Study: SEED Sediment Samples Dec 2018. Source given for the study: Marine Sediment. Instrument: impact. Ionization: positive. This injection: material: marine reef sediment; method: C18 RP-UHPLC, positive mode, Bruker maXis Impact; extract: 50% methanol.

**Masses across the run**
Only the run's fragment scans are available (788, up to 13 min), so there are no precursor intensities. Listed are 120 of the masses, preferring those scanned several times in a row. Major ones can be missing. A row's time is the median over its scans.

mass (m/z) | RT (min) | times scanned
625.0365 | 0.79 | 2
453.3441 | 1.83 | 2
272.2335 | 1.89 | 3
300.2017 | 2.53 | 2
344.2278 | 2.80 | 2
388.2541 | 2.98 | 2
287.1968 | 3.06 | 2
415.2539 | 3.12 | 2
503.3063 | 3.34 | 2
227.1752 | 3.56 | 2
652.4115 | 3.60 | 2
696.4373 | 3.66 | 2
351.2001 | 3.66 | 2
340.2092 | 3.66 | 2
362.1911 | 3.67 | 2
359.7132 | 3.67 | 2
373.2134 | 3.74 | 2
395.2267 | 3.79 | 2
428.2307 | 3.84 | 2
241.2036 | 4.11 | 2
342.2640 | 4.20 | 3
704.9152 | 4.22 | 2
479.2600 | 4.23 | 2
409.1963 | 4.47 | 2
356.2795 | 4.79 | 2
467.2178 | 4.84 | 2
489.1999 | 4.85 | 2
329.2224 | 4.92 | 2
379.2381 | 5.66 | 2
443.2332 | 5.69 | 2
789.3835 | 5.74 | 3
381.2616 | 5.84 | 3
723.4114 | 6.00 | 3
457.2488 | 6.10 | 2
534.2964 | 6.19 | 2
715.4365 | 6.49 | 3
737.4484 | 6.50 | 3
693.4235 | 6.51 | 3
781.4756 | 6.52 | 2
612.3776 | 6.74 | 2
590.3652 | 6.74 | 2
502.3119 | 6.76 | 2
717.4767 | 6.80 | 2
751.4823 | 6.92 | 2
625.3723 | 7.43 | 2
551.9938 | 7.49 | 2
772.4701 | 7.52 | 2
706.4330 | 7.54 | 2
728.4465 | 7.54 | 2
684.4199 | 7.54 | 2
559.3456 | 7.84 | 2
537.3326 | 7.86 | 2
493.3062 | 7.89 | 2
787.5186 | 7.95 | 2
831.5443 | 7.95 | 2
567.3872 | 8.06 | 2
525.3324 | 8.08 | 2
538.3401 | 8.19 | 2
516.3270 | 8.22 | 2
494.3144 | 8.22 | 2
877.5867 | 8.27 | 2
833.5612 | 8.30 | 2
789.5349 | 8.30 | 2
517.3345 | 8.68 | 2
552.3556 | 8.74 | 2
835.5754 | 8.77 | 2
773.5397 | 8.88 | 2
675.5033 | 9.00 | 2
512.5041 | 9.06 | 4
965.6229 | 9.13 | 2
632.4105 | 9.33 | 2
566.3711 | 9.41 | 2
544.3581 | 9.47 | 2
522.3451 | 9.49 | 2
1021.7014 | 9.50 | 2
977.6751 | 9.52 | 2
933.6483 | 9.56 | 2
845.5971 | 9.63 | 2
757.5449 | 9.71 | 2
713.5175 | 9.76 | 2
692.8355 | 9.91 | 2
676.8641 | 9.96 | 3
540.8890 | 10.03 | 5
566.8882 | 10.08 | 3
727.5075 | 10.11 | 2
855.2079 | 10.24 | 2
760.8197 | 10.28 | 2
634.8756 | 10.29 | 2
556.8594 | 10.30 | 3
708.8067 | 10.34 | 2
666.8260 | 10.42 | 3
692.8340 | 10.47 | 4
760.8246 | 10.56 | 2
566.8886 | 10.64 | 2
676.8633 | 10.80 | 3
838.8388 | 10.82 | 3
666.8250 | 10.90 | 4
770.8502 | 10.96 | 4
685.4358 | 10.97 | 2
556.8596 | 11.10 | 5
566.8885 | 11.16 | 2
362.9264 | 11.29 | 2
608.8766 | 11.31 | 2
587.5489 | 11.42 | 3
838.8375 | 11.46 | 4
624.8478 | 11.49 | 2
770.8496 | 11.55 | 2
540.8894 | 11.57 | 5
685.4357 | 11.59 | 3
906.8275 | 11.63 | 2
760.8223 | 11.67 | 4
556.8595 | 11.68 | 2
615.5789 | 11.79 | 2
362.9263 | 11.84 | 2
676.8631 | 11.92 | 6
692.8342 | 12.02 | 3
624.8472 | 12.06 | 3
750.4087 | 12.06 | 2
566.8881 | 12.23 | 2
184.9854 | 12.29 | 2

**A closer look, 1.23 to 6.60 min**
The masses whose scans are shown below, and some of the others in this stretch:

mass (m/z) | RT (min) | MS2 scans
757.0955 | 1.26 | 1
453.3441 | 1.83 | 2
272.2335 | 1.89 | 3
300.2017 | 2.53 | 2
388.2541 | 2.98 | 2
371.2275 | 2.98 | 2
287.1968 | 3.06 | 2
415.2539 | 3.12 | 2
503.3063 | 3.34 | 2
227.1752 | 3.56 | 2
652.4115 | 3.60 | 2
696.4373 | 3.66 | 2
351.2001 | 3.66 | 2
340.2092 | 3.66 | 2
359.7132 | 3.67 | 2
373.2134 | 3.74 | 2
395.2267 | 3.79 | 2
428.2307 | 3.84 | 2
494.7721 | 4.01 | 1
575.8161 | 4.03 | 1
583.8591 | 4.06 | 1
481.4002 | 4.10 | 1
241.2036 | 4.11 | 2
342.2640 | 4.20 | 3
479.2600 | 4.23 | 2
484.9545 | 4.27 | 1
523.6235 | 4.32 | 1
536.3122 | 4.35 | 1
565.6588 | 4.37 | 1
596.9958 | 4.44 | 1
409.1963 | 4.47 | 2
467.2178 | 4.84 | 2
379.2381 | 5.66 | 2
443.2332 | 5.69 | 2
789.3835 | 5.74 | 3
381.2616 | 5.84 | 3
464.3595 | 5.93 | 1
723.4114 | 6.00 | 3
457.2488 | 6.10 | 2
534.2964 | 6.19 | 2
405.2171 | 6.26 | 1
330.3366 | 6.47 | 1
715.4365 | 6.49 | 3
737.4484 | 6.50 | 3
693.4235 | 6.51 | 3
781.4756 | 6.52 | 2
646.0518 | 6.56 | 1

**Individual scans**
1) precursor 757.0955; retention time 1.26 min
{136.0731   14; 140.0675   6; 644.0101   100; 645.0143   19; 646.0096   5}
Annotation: Formula C25H26BrFN10O12 ([M+H]+), rings plus double bonds: 17. No structure assigned.
Peaks: 644.0101 = C22H15BrN9O10+

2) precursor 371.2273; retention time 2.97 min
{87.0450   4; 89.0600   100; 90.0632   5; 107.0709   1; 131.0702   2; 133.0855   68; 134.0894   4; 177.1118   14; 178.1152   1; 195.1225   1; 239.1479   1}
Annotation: Composition C16H35O9+; not identified further. Class: Organooxygen compounds.
Peaks: 89.0600 = C4H9O2+ | 133.0855 = C6H13O3+ | 177.1118 = C8H17O4+

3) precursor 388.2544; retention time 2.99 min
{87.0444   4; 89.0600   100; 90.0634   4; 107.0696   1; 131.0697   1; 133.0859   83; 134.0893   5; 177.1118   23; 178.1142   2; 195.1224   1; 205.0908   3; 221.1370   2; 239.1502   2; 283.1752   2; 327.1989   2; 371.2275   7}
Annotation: [M+NH4]+ of C16H34O9: Octaethylene glycol, OCCOCCOCCOCCOCCOCCOCCOCCO. Class: Organooxygen compounds.
Peaks: 89.0600 = C4H9O2+ from *CCOCCO | 133.0859 = C6H13O3+ from *CCOCCOCCO | 177.1118 = C8H17O4+ from *CCOCCOCCOCCO | 371.2275 = C16H35O9+ (loss of NH3)
Possible structures for C16H34O9 [M+NH4]+ (probability): Octaethylene glycol, OCCOCCOCCOCCOCCOCCOCCOCCO (90%) | not listed (10%)

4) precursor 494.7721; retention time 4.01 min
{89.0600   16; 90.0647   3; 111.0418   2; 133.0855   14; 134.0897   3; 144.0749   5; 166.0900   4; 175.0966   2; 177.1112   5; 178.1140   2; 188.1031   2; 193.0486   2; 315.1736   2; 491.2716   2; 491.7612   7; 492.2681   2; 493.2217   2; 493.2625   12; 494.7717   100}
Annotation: Low-mass fragments fit 133.0855 C6H13O3+, 89.0600 C4H9O2+.

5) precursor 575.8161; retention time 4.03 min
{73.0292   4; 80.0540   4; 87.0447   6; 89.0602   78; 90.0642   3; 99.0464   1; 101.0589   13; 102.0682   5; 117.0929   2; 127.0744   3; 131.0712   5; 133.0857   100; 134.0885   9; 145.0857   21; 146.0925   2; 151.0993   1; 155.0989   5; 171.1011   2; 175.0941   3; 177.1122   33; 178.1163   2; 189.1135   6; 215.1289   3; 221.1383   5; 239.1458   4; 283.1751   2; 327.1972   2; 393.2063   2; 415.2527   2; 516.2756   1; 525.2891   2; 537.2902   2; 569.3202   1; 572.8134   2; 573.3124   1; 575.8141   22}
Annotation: Low-mass fragments fit 145.0857 C7H13O3+, 133.0857 C6H13O3+, 89.0602 C4H9O2+.

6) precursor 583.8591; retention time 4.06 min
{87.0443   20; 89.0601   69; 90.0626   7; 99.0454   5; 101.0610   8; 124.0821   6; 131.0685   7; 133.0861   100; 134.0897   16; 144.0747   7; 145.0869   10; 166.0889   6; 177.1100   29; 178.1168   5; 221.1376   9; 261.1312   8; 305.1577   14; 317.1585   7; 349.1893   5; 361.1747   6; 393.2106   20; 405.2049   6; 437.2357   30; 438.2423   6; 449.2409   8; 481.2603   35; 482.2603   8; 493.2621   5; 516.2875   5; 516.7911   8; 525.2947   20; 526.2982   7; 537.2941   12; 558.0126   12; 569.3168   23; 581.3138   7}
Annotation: Low-mass fragments fit 133.0861 C6H13O3+, 89.0601 C4H9O2+, 87.0443 C4H7O2+.

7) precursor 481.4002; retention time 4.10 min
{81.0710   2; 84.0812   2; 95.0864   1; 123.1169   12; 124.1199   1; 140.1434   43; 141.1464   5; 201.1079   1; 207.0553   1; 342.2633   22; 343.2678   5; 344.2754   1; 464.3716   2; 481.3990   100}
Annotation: Composition C28H53N2O4+; not identified further. Class: Fatty Acyls.
Peaks: 84.0812 = C5H10N+ | 123.1169 = C9H15+ | 140.1434 = C9H18N+ | 342.2633 = C19H36NO4+ | 464.3716 = C28H50NO4+ (loss of NH3) | 481.3990 = C28H53N2O4+ (precursor)

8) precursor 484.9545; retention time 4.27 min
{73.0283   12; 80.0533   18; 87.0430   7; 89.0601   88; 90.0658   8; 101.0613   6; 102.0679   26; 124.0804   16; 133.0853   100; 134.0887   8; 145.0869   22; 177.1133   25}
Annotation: Low-mass fragments fit 89.0601 C4H9O2+, 73.0283 C3H5O2+.

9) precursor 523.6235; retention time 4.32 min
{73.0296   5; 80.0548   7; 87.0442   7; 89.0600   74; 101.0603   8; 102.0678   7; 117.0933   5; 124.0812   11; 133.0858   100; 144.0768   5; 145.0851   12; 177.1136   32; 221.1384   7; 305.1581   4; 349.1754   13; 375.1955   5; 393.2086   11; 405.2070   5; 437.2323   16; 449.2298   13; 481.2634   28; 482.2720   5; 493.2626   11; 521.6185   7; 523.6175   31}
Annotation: Low-mass fragments fit 133.0858 C6H13O3+, 89.0600 C4H9O2+, 87.0442 C4H7O2+.

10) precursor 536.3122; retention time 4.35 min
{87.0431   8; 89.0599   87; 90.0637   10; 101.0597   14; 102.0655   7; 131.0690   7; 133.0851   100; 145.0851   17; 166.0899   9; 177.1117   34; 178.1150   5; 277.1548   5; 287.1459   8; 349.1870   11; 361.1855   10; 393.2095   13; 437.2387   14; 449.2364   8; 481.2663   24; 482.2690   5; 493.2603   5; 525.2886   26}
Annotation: Low-mass fragments fit 101.0597 C5H9O2+, 89.0599 C4H9O2+.

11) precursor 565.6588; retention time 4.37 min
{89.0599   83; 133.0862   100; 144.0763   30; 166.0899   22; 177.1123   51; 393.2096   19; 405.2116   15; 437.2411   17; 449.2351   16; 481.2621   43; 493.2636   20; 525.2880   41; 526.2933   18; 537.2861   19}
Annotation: Low-mass fragments fit 144.0763 C5H10N3O2+, 133.0862 C6H13O3+, 89.0599 C4H9O2+.

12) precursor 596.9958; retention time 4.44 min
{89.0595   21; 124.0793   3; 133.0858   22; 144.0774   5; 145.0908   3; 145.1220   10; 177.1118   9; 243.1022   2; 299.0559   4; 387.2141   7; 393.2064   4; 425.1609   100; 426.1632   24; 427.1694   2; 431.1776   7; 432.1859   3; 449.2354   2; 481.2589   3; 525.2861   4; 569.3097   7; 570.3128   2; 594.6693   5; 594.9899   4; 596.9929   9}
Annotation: Low-mass fragments fit 145.1220 C8H17O2+, 133.0858 C6H13O3+, 89.0595 C4H9O2+.

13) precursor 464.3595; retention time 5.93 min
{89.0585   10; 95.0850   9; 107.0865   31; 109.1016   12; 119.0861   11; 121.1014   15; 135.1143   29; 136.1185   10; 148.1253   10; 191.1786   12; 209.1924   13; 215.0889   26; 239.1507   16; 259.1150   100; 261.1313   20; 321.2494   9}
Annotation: Low-mass fragments fit 121.1014 C9H13+, 119.0861 C9H11+, 109.1016 C8H13+, 95.0850 C7H11+.

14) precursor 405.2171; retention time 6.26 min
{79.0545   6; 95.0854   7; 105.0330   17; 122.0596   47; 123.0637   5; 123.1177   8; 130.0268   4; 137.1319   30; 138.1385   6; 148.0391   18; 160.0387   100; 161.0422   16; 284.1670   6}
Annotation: Likely formula C25H28N2O3 ([M+H]+, ion C25H29N2O3+). Class: Isoindoles and derivatives.
Peaks: 79.0545 = C6H7+ | 95.0854 = C7H11+ | 105.0330 = C7H5O+ | 122.0596 = C7H8NO+ | 123.1177 = C9H15+ | 137.1319 = C10H17+ | 148.0391 = C8H6NO2+ | 160.0387 = C9H6NO2+

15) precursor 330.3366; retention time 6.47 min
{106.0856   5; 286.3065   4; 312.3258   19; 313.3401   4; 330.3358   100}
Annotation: Composition C20H44NO2+; not identified further.
Peaks: 106.0856 = C4H12NO2+ | 312.3258 = C20H42NO+ (loss of H2O) | 330.3358 = C20H44NO2+ (precursor)

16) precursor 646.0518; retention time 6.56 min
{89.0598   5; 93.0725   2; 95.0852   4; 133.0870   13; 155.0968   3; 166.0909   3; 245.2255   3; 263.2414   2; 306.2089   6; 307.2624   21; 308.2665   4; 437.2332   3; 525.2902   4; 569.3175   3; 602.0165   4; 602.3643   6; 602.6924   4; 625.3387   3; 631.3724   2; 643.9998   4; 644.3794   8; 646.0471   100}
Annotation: Low-mass fragments fit 95.0852 C7H11+, 89.0598 C4H9O2+.

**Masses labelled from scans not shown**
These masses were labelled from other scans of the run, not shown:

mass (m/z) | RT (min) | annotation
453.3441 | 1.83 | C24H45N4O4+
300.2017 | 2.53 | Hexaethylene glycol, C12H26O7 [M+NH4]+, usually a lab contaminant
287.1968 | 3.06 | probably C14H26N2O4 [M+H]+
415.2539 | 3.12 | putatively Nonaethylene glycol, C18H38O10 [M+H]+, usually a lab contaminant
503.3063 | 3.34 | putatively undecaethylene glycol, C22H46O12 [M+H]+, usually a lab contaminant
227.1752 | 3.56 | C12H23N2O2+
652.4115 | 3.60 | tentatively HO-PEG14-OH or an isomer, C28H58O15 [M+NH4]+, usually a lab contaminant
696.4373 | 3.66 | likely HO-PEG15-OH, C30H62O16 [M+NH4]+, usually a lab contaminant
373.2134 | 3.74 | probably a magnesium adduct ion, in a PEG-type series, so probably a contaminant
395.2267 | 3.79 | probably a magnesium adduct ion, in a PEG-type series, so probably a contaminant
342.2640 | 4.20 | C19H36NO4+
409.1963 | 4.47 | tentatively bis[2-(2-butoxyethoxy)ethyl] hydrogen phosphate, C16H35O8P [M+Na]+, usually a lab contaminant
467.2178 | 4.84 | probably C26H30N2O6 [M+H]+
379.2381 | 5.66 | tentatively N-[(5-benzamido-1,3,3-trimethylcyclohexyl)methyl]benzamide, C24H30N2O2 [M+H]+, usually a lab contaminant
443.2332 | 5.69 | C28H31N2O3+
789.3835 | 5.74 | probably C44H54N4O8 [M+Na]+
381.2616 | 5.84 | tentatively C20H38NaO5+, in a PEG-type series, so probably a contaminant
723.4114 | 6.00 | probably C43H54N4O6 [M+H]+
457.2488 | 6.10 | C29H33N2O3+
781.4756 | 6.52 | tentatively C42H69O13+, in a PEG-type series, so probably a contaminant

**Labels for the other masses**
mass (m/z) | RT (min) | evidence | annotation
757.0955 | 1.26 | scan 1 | probably C25H26BrFN10O12 [M+H]+
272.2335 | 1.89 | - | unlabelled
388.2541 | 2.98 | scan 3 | Octaethylene glycol, C16H34O9 [M+NH4]+, usually a lab contaminant
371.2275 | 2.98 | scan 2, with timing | probably [M+H]+ of the molecule that gives 388.2541 (Octaethylene glycol), usually a lab contaminant
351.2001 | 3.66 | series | likely an ethoxylated polymer, one of a series 44.026 Da apart in neutral mass
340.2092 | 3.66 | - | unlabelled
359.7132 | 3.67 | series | likely an ethoxylated polymer, one of a series 44.026 Da apart in neutral mass
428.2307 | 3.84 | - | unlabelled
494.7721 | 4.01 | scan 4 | unlabelled
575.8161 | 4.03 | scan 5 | unlabelled
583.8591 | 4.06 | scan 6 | unlabelled
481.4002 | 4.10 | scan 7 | C28H53N2O4+
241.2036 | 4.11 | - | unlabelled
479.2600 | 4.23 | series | likely an ethoxylated polymer, one of a series 44.026 Da apart in neutral mass
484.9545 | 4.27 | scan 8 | unlabelled
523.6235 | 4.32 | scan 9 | unlabelled
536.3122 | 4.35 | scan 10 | unlabelled
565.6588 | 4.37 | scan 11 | unlabelled
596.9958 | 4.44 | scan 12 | unlabelled
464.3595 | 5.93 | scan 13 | unlabelled
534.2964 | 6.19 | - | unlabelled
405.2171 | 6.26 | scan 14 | probably C25H28N2O3 [M+H]+
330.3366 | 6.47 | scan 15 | C20H44NO2+
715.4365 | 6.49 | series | likely an ethoxylated polymer, one of a series 44.026 Da apart in neutral mass
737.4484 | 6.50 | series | likely an ethoxylated polymer, one of a series 44.026 Da apart in neutral mass
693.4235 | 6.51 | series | likely an ethoxylated polymer, one of a series 44.026 Da apart in neutral mass
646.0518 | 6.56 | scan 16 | unlabelled

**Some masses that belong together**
- At 2.98 min, 2 masses probably come from one molecule, Octaethylene glycol (C16H34O9), usually a lab contaminant: 388.2541 [M+NH4]+ and 371.2275 [M+H]+.